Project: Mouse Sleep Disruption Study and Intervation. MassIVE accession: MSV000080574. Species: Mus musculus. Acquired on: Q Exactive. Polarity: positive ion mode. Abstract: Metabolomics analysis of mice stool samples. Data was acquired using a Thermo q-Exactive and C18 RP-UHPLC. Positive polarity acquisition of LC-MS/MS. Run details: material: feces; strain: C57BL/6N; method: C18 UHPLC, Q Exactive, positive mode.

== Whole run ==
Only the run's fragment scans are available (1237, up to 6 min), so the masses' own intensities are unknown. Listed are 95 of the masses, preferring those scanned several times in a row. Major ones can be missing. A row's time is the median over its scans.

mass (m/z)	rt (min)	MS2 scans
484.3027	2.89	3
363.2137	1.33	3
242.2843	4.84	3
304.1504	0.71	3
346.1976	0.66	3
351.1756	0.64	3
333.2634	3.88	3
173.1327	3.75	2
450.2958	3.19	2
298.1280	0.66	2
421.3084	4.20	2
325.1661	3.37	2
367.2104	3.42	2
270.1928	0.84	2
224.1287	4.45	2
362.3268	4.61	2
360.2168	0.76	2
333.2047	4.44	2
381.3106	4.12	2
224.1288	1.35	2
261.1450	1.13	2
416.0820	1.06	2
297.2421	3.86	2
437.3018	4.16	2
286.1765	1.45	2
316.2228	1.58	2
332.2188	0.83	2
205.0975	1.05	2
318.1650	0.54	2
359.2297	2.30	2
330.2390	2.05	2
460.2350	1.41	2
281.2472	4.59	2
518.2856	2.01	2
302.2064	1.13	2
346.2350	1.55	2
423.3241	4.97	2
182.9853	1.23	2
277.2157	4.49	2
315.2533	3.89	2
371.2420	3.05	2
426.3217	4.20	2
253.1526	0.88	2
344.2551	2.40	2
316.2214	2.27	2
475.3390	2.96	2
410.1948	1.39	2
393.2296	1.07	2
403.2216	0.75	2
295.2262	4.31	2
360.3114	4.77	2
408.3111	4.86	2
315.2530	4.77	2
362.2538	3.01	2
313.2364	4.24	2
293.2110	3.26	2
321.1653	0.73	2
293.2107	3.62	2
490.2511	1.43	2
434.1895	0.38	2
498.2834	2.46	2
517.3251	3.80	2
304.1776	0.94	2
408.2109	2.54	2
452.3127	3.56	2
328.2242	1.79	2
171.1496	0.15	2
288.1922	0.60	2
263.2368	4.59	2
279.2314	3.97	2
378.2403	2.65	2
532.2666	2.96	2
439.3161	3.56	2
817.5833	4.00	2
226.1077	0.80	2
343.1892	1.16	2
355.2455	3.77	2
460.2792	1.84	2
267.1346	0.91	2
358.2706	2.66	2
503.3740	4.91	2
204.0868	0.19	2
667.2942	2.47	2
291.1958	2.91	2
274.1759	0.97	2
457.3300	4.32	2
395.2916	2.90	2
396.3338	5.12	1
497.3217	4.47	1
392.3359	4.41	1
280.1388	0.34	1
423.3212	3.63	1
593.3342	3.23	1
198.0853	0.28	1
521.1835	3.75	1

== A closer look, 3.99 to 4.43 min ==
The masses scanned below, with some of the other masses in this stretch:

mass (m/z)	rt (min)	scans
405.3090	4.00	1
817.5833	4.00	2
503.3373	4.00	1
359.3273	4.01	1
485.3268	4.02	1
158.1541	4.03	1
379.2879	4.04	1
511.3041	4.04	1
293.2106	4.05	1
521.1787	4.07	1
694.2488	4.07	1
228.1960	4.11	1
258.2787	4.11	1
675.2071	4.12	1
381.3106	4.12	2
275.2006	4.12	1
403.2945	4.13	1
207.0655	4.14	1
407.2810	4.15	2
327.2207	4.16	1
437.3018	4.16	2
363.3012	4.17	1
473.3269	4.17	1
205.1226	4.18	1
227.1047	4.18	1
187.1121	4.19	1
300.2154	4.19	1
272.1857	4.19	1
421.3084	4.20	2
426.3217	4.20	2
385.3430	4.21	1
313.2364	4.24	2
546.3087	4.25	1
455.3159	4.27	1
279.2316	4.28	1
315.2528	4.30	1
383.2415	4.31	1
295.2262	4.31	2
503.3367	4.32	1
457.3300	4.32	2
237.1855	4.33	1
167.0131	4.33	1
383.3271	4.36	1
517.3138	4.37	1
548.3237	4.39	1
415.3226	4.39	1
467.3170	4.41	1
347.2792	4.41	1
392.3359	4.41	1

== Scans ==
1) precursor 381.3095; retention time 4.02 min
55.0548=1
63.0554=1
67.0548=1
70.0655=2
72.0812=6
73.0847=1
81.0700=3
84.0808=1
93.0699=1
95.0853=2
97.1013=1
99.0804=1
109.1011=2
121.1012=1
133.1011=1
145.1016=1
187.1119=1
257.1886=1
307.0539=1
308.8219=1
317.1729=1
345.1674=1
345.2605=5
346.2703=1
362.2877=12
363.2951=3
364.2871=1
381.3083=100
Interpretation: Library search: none. No formula scored well. By mass alone: 145.1016 C11H13+, 133.1011 C10H13+, 121.1012 C9H13+, 109.1011 C8H13+, 97.1013 C7H13+, 95.0853 C7H11+, 93.0699 C7H9+, 84.0808 C5H10N+, 81.0700 C6H9+, 72.0812 C4H10N+, 70.0655 C4H8N+, 67.0548 C5H7+, 55.0548 C4H7+.

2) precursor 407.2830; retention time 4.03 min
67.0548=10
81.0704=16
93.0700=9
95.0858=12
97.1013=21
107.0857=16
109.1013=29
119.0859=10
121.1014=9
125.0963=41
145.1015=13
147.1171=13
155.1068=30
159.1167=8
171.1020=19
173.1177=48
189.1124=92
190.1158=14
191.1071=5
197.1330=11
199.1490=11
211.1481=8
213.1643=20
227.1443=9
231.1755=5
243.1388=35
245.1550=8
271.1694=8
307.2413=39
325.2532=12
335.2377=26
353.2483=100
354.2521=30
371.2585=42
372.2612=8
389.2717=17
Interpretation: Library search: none. No formula scored well. Neutral losses: H2O to 389.2717. By mass alone: 159.1167 C12H15+, 147.1171 C11H15+, 145.1015 C11H13+, 121.1014 C9H13+, 119.0859 C9H11+, 109.1013 C8H13+, 107.0857 C8H11+, 97.1013 C7H13+, 95.0858 C7H11+, 93.0700 C7H9+, 81.0704 C6H9+, 67.0548 C5H7+.

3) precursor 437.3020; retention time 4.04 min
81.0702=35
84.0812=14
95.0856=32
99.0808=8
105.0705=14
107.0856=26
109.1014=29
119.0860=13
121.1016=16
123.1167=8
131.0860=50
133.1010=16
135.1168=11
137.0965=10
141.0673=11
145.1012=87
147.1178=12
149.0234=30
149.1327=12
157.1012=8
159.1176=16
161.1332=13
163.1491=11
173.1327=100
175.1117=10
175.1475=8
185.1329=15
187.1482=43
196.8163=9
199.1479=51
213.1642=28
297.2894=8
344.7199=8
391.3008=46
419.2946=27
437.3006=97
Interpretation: Ion C24H41N2O5+, likely [M+H]+ of C24H40N2O5; structure open. This scan alone may not settle the call.
Peak formulas, by exact mass:
  437.3006: C24H41N2O5+ (precursor)
  297.2894: C18H37N2O+
  213.1642: C16H21+
  199.1479: C15H19+
  187.1482: C14H19+
  185.1329: C14H17+
  175.1475: C13H19+
  175.1117: C12H15O+
  173.1327: C13H17+
  163.1491: C12H19+
  161.1332: C12H17+
  159.1176: C12H15+
  157.1012: C12H13+
  149.1327: C11H17+
  149.0234: C8H5O3+
  147.1178: C11H15+
  145.1012: C11H13+
  137.0965: C9H13O+
  135.1168: C10H15+
  133.1010: C10H13+
  131.0860: C10H11+
  123.1167: C9H15+
  121.1016: C9H13+
  119.0860: C9H11+
  109.1014: C8H13+
  107.0856: C8H11+
  105.0705: C8H9+
  99.0808: C6H11O+
  95.0856: C7H11+
  84.0812: C5H10N+
  81.0702: C6H9+

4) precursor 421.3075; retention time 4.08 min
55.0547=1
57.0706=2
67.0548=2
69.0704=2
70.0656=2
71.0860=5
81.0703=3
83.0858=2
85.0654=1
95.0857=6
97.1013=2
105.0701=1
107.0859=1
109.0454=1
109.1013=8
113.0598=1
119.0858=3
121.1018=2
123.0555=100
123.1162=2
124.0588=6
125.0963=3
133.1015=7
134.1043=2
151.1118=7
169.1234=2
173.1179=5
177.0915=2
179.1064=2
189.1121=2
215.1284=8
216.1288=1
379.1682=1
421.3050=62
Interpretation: Tentative composition C24H41N2O4+.
Peak formulas, by exact mass:
  421.3050: C24H41N2O4+ (precursor)
  215.1284: C11H19O4+
  173.1179: C9H17O3+
  151.1118: C10H15O+
  133.1015: C10H13+
  123.0555: C6H7N2O+
  109.1013: C8H13+
  95.0857: C7H11+
  71.0860: C5H11+

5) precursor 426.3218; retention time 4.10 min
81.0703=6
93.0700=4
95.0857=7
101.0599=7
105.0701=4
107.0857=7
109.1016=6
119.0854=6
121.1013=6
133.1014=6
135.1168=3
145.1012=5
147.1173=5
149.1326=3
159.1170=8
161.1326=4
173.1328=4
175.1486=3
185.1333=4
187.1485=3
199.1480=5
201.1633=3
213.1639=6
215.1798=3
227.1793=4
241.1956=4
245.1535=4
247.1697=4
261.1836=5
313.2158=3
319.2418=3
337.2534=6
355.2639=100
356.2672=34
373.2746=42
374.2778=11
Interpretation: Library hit: cholic acid; C24H40O5; [M+NH4]+; C1(O)CC2CC(O)CCC2(C)C2CC(O)C3(C)C(C(C)CCC(=O)O)CCC3C12. Belongs to Steroids and steroid derivatives.
Peak formulas, by exact mass:
  373.2746: C24H37O3+ (loss of 2 H2O + NH3)
  355.2639: C24H35O2+
  337.2534: C24H33O+
  227.1793: C17H23+
  213.1639: C16H21+
  199.1480: C15H19+
  185.1333: C14H17+
  173.1328: C13H17+
  161.1326: C12H17+
  159.1170: C12H15+
  147.1173: C11H15+
  145.1012: C11H13+
  135.1168: C10H15+
  133.1014: C10H13+
  121.1013: C9H13+
  119.0854: C9H11+
  107.0857: C8H11+
  105.0701: C8H9+
  101.0599: C5H9O2+
  95.0857: C7H11+
  93.0700: C7H9+
  81.0703: C6H9+

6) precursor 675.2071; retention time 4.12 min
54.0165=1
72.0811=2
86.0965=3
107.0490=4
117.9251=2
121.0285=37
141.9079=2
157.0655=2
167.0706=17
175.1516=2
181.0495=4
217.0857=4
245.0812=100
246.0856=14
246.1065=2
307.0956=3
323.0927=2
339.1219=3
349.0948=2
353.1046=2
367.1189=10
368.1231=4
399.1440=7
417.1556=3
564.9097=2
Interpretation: Tentative composition C36H35O13+.
Peak formulas, by exact mass:
  399.1440: C22H23O7+
  367.1189: C21H19O6+
  245.0812: C14H13O4+
  181.0495: C9H9O4+
  167.0706: C9H11O3+
  121.0285: C7H5O2+
  107.0490: C7H7O+

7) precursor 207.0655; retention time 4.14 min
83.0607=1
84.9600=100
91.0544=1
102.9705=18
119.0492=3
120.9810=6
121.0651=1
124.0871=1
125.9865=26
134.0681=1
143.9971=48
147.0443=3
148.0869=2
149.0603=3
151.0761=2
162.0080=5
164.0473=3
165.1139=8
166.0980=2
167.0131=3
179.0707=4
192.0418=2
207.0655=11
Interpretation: Likely calcium adduct ion: CaC5H15N2O4+.

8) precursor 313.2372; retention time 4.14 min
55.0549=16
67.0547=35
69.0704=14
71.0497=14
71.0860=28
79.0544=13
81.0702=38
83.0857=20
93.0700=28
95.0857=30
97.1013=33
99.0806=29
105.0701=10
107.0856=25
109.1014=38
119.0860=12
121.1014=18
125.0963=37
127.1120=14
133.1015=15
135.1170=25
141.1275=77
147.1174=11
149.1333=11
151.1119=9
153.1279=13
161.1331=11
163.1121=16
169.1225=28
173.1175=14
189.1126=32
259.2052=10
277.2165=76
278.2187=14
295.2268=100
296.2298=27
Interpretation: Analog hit: FA 18:2;O | [M+H]+ | delta +15.9949 | +O. Ion C18H33O4+, neutral C18H32O4. The link is tentative.
Peak formulas, by exact mass:
  295.2268: C18H31O3+ (loss of H2O)
  277.2165: C18H29O2+ (loss of 2 H2O)
  259.2052: C18H27O+ (loss of 3 H2O)
  189.1126: C9H17O4+
  169.1225: C10H17O2+
  163.1121: C11H15O+
  161.1331: C12H17+
  153.1279: C10H17O+
  151.1119: C10H15O+
  149.1333: C11H17+
  147.1174: C11H15+
  135.1170: C10H15+
  133.1015: C10H13+
  127.1120: C8H15O+
  125.0963: C8H13O+
  121.1014: C9H13+
  119.0860: C9H11+
  109.1014: C8H13+
  107.0856: C8H11+
  105.0701: C8H9+
  99.0806: C6H11O+
  97.1013: C7H13+
  95.0857: C7H11+
  93.0700: C7H9+
  83.0857: C6H11+
  81.0702: C6H9+
  79.0544: C6H7+
  71.0860: C5H11+
  71.0497: C4H7O+
  69.0704: C5H9+
  67.0547: C5H7+
  55.0549: C4H7+

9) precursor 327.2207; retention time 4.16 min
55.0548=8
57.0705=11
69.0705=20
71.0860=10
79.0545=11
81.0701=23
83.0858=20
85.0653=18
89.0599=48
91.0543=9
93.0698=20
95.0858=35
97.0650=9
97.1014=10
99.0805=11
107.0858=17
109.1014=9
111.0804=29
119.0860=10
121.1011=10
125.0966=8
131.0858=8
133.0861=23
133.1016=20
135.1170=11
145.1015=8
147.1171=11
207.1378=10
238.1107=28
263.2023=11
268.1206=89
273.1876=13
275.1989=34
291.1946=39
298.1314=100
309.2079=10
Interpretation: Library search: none. No formula scored well. By mass alone: 147.1171 C11H15+, 135.1170 C10H15+, 133.1016 C10H13+, 125.0966 C8H13O+, 121.1011 C9H13+, 119.0860 C9H11+, 109.1014 C8H13+, 107.0858 C8H11+, 97.1014 C7H13+, 95.0858 C7H11+, 93.0698 C7H9+, 91.0543 C7H7+, 89.0599 C4H9O2+, 85.0653 C5H9O+, 83.0858 C6H11+, 81.0701 C6H9+, 79.0545 C6H7+, 71.0860 C5H11+, 69.0705 C5H9+, 57.0705 C4H9+, 55.0548 C4H7+.

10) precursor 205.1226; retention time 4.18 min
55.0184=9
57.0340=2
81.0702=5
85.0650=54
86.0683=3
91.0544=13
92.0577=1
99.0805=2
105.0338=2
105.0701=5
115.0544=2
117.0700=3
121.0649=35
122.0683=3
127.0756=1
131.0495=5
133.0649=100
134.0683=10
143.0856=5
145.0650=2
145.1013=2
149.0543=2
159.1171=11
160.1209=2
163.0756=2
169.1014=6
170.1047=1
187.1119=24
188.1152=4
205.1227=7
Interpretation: The ion is C13H17O2+.
Peak formulas, by exact mass:
  205.1227: C13H17O2+ (precursor)
  187.1119: C13H15O+ (loss of H2O)
  169.1014: C13H13+ (loss of 2 H2O)
  159.1171: C12H15+ (loss of CH2O2)
  143.0856: C11H11+ (loss of C2H6O2)
  133.0649: C9H9O+ (loss of C4H8O)
  131.0495: C9H7O+ (loss of C4H10O)
  121.0649: C8H9O+ (loss of C5H8O)
  105.0701: C8H9+
  91.0544: C7H7+
  85.0650: C5H9O+
  81.0702: C6H9+
  55.0184: C3H3O+

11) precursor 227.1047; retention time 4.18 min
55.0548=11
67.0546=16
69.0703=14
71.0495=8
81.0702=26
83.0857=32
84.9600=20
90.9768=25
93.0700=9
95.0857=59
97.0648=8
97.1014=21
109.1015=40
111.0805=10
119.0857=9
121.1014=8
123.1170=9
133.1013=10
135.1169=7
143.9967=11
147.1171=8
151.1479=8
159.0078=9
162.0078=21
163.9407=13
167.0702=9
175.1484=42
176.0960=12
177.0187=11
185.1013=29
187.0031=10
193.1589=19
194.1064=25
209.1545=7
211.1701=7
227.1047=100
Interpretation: Ion C13H16NaO2+, likely [M+Na]+ of C13H16O2; structure open. Another ion of the same compound would help confirm this.
Peak formulas, by exact mass:
  227.1047: C13H16NaO2+ (precursor)
  147.1171: C11H15+ (loss of C2HNaO2)
  135.1169: C10H15+ (loss of C3HNaO2)
  133.1013: C10H13+ (loss of C3H3NaO2)
  123.1170: C9H15+
  121.1014: C9H13+
  119.0857: C9H11+
  111.0805: C7H11O+
  109.1015: C8H13+
  97.1014: C7H13+
  97.0648: C6H9O+
  95.0857: C7H11+
  93.0700: C7H9+
  83.0857: C6H11+
  81.0702: C6H9+
  71.0495: C4H7O+
  69.0703: C5H9+
  67.0546: C5H7+
  55.0548: C4H7+

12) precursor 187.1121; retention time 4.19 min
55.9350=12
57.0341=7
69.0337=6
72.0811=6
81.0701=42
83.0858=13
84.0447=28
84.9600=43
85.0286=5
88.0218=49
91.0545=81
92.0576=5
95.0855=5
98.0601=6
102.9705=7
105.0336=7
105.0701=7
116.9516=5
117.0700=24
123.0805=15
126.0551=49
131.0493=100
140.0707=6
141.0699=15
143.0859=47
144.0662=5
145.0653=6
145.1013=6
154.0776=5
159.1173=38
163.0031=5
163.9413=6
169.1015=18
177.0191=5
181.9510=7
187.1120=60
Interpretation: Ion C13H15O+, likely [M+H]+ of C13H14O; structure open.
Peak formulas, by exact mass:
  187.1120: C13H15O+ (precursor)
  169.1015: C13H13+ (loss of H2O)
  159.1173: C12H15+ (loss of CO)
  145.1013: C11H13+ (loss of C2H2O)
  145.0653: C10H9O+ (loss of C3H6)
  143.0859: C11H11+ (loss of C2H4O)
  141.0699: C11H9+ (loss of C2H6O)
  131.0493: C9H7O+ (loss of C4H8)
  123.0805: C8H11O+ (loss of C5H4)
  117.0700: C9H9+ (loss of C4H6O)
  105.0701: C8H9+ (loss of C5H6O)
  105.0336: C7H5O+ (loss of C6H10)
  95.0855: C7H11+ (loss of C6H4O)
  91.0545: C7H7+ (loss of C6H8O)
  83.0858: C6H11+
  81.0701: C6H9+
  69.0337: C4H5O+
  57.0341: C3H5O+

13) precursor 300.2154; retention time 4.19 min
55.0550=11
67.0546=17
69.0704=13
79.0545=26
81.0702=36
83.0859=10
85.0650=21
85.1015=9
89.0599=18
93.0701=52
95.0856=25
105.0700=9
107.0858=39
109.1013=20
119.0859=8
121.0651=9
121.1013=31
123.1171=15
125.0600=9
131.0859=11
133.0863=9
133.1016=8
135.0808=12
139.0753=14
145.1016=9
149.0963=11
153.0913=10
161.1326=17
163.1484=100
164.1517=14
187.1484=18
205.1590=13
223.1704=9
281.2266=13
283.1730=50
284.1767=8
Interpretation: Ion C16H30NO4+, likely [M+NH4]+ of C16H26O4; structure open.
Peak formulas, by exact mass:
  223.1704: C14H23O2+ (loss of C2H7NO2)
  205.1590: C14H21O+
  187.1484: C14H19+
  163.1484: C12H19+
  161.1326: C12H17+
  153.0913: C9H13O2+
  149.0963: C10H13O+
  145.1016: C11H13+
  139.0753: C8H11O2+
  135.0808: C9H11O+
  133.1016: C10H13+
  131.0859: C10H11+
  125.0600: C7H9O2+
  123.1171: C9H15+
  121.1013: C9H13+
  121.0651: C8H9O+
  119.0859: C9H11+
  109.1013: C8H13+
  107.0858: C8H11+
  105.0700: C8H9+
  95.0856: C7H11+
  93.0701: C7H9+
  85.1015: C6H13+
  85.0650: C5H9O+
  83.0859: C6H11+
  81.0702: C6H9+
  79.0545: C6H7+
  69.0704: C5H9+
  67.0546: C5H7+
  55.0550: C4H7+

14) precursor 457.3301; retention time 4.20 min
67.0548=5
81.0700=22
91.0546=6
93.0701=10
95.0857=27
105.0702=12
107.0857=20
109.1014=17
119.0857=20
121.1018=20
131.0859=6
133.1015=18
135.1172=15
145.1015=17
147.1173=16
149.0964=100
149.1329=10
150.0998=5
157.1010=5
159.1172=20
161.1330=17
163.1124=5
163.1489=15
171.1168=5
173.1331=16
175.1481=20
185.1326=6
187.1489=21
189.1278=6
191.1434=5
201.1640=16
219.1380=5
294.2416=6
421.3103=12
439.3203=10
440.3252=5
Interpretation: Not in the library, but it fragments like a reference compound (CC1(C(=O)O)CCC2(C)CCC3(C)C(=C2C1)CC(=O)C1C2(C)CCC(=O)C(C)(C)C2CCC13C) offset by -12.0000 = -C. Formula C29H44O4, [M+H]+. The formula is firmer than the structure.
Peak formulas, by exact mass:
  439.3203: C29H43O3+ (loss of H2O)
  187.1489: C14H19+
  185.1326: C14H17+
  175.1481: C13H19+
  173.1331: C13H17+
  171.1168: C13H15+
  163.1489: C12H19+
  163.1124: C11H15O+
  161.1330: C12H17+
  159.1172: C12H15+
  157.1010: C12H13+
  149.1329: C11H17+
  149.0964: C10H13O+
  147.1173: C11H15+
  145.1015: C11H13+
  135.1172: C10H15+
  133.1015: C10H13+
  131.0859: C10H11+
  121.1018: C9H13+
  119.0857: C9H11+
  109.1014: C8H13+
  107.0857: C8H11+
  105.0702: C8H9+
  95.0857: C7H11+
  93.0701: C7H9+
  91.0546: C7H7+
  81.0700: C6H9+
  67.0548: C5H7+

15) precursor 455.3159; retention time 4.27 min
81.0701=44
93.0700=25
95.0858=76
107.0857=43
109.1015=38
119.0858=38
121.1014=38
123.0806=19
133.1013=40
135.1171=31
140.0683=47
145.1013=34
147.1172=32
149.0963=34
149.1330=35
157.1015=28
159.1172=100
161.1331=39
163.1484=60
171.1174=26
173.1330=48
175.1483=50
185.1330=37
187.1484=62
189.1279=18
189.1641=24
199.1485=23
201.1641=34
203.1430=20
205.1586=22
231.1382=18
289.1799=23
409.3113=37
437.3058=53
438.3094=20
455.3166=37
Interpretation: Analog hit: Asiatic Acid | CC1CCC2(C(=O)O)CCC3(C)C(=CCC4C5(C)CC(O)C(O)C(C)(CO)C5CCC43C)C2C1C | [M+H-H2O]+ | delta -16.0313 | -CH4. Ion formula C29H43O4+. Treat the relationship as a lead only.
Peak formulas, by exact mass:
  455.3166: C29H43O4+ (precursor)
  437.3058: C29H41O3+ (loss of H2O)
  409.3113: C28H41O2+ (loss of CH2O2)
  231.1382: C15H19O2+
  205.1586: C14H21O+
  203.1430: C14H19O+
  201.1641: C15H21+
  199.1485: C15H19+
  189.1641: C14H21+
  189.1279: C13H17O+
  187.1484: C14H19+
  185.1330: C14H17+
  175.1483: C13H19+
  173.1330: C13H17+
  171.1174: C13H15+
  163.1484: C12H19+
  161.1331: C12H17+
  159.1172: C12H15+
  157.1015: C12H13+
  149.1330: C11H17+
  147.1172: C11H15+
  145.1013: C11H13+
  135.1171: C10H15+
  133.1013: C10H13+
  121.1014: C9H13+
  119.0858: C9H11+
  109.1015: C8H13+
  107.0857: C8H11+
  95.0858: C7H11+
  93.0700: C7H9+
  81.0701: C6H9+

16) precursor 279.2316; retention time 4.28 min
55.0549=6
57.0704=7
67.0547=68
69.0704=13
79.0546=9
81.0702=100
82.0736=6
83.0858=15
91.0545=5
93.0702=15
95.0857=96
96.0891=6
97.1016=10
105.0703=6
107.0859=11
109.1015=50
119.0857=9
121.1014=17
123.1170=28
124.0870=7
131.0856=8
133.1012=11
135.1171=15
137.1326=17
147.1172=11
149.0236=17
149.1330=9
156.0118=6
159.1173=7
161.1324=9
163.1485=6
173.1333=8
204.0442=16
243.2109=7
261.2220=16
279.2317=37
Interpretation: The ion is C18H31O2+. Likely class: Fatty Acyls.
Peak formulas, by exact mass:
  279.2317: C18H31O2+ (precursor)
  261.2220: C18H29O+ (loss of H2O)
  243.2109: C18H27+ (loss of 2 H2O)
  163.1485: C12H19+
  161.1324: C12H17+
  149.1330: C11H17+
  147.1172: C11H15+
  137.1326: C10H17+
  135.1171: C10H15+
  133.1012: C10H13+
  131.0856: C10H11+
  123.1170: C9H15+
  121.1014: C9H13+
  119.0857: C9H11+
  109.1015: C8H13+
  107.0859: C8H11+
  105.0703: C8H9+
  97.1016: C7H13+
  95.0857: C7H11+
  93.0702: C7H9+
  91.0545: C7H7+
  83.0858: C6H11+
  81.0702: C6H9+
  79.0546: C6H7+
  69.0704: C5H9+
  67.0547: C5H7+
  57.0704: C4H9+
  55.0549: C4H7+

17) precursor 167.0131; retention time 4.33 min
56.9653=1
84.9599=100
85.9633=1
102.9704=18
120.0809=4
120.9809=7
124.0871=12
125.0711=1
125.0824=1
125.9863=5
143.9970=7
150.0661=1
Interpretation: Likely calcium adduct ion: CaC5H7N2O2+.

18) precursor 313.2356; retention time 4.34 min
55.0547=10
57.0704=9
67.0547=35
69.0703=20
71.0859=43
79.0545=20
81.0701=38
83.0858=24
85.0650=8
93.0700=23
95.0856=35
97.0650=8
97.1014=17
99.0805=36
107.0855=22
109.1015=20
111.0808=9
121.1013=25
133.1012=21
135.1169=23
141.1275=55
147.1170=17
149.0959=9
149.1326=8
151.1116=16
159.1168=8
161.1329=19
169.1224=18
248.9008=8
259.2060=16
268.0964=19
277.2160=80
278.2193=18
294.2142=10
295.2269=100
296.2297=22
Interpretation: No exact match. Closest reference: 8-hydroxy-8-(3-octyloxiran-2-yl)octanoic acid, CCCCCCCCC1OC1C(O)CCCCCCC(=O)O ([M+H-H2O]+ 297.2424), shifted by +15.9949 (+O). Ion formula C18H33O4+. Suggests an extra oxygen (hydroxylated or oxidized form). The link is tentative.
Peak formulas, by exact mass:
  295.2269: C18H31O3+ (loss of H2O)
  277.2160: C18H29O2+ (loss of 2 H2O)
  259.2060: C18H27O+ (loss of 3 H2O)
  161.1329: C12H17+
  159.1168: C12H15+
  151.1116: C10H15O+
  149.1326: C11H17+
  149.0959: C10H13O+
  147.1170: C11H15+
  141.1275: C9H17O+
  135.1169: C10H15+
  121.1013: C9H13+
  111.0808: C7H11O+
  109.1015: C8H13+
  107.0855: C8H11+
  99.0805: C6H11O+
  97.1014: C7H13+
  97.0650: C6H9O+
  95.0856: C7H11+
  93.0700: C7H9+
  85.0650: C5H9O+
  83.0858: C6H11+
  81.0701: C6H9+
  79.0545: C6H7+
  71.0859: C5H11+
  69.0703: C5H9+
  67.0547: C5H7+
  57.0704: C4H9+
  55.0547: C4H7+

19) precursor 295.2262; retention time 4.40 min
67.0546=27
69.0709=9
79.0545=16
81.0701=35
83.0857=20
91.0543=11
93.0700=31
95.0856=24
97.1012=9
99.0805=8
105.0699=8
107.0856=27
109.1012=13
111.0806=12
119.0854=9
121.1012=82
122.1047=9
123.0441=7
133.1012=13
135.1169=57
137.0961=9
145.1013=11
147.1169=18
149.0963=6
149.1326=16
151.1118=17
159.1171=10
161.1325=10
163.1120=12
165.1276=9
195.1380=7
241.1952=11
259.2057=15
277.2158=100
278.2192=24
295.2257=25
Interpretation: This mass peaks at the same time as that of scan 8, and together they fit one molecule, C18H32O4, as [M+H]+ there and [M+H-H2O]+ here. So this ion is probably C18H31O3+.
Peak formulas, by exact mass:
  295.2257: C18H31O3+ (precursor)
  277.2158: C18H29O2+ (loss of H2O)
  259.2057: C18H27O+ (loss of 2 H2O)
  241.1952: C18H25+ (loss of 3 H2O)
  195.1380: C12H19O2+
  165.1276: C11H17O+
  163.1120: C11H15O+
  161.1325: C12H17+
  159.1171: C12H15+
  151.1118: C10H15O+
  149.1326: C11H17+
  149.0963: C10H13O+
  147.1169: C11H15+
  145.1013: C11H13+
  137.0961: C9H13O+
  135.1169: C10H15+
  133.1012: C10H13+
  123.0441: C7H7O2+
  121.1012: C9H13+
  119.0854: C9H11+
  111.0806: C7H11O+
  109.1012: C8H13+
  107.0856: C8H11+
  105.0699: C8H9+
  99.0805: C6H11O+
  97.1012: C7H13+
  95.0856: C7H11+
  93.0700: C7H9+
  91.0543: C7H7+
  83.0857: C6H11+
  81.0701: C6H9+
  79.0545: C6H7+
  69.0709: C5H9+
  67.0546: C5H7+

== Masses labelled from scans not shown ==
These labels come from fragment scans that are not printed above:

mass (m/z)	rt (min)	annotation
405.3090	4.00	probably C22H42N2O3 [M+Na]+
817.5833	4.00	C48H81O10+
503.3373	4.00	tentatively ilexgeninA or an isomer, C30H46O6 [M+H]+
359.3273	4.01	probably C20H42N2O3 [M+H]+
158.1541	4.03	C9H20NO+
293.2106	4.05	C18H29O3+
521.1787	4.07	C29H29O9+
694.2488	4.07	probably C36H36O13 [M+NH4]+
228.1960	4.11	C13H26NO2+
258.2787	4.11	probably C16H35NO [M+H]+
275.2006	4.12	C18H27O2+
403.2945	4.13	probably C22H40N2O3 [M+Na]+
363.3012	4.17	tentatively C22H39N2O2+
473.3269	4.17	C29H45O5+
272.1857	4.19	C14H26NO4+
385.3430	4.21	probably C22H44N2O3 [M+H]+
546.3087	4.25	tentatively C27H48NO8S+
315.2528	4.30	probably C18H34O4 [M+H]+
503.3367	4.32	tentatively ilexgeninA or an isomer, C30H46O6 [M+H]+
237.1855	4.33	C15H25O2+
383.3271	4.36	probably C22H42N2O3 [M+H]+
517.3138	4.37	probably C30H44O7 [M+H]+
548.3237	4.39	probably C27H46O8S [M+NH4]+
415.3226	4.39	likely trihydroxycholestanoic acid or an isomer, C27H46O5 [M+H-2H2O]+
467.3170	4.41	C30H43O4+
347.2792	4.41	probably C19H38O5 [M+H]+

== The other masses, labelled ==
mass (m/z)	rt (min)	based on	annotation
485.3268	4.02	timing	probably [M+H-H2O]+ of the molecule that gives 503.3373 (tentatively ilexgeninA or an isomer)
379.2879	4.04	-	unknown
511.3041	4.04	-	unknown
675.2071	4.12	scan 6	tentatively C36H35O13+
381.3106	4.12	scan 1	unknown
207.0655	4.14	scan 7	probably a calcium adduct ion
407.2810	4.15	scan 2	unknown
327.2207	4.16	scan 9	unknown
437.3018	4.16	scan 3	probably C24H40N2O5 [M+H]+
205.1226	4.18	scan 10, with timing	probably [M+H]+ of the molecule that gives 227.1047 (C13H16O2)
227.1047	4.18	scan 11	probably C13H16O2 [M+Na]+
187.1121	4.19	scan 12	probably C13H14O [M+H]+
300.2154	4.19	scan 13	probably C16H26O4 [M+NH4]+
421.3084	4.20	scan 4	tentatively C24H41N2O4+
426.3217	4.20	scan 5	putatively cholic acid, C24H40O5 [M+NH4]+
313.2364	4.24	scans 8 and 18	probably C18H32O4 [M+H]+
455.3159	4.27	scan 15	C29H43O4+
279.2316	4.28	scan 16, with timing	probably [M+H-2H2O]+ of the molecule that gives 315.2528 (C18H34O4)
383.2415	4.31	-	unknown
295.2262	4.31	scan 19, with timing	probably [M+H-H2O]+ of the molecule that gives 313.2364 (C18H32O4)
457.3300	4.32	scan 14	probably C29H44O4 [M+H]+
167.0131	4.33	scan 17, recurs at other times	probably a calcium adduct ion (perhaps background, or a peak's tail)
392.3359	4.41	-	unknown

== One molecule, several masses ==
- At 4.00 min, 2 masses probably come from one molecule, tentatively ilexgeninA or an isomer (C30H46O6): 503.3373 [M+H]+ and 485.3268 [M+H-H2O]+.
- At 4.18 min, 2 masses probably come from one molecule, C13H16O2: 227.1047 [M+Na]+ and 205.1226 [M+H]+.
- At 4.24 min, 2 masses probably come from one molecule, C18H32O4: 313.2364 [M+H]+ and 295.2262 [M+H-H2O]+.
- At 4.30 min, 2 masses probably come from one molecule, C18H34O4: 315.2528 [M+H]+ and 279.2316 [M+H-2H2O]+.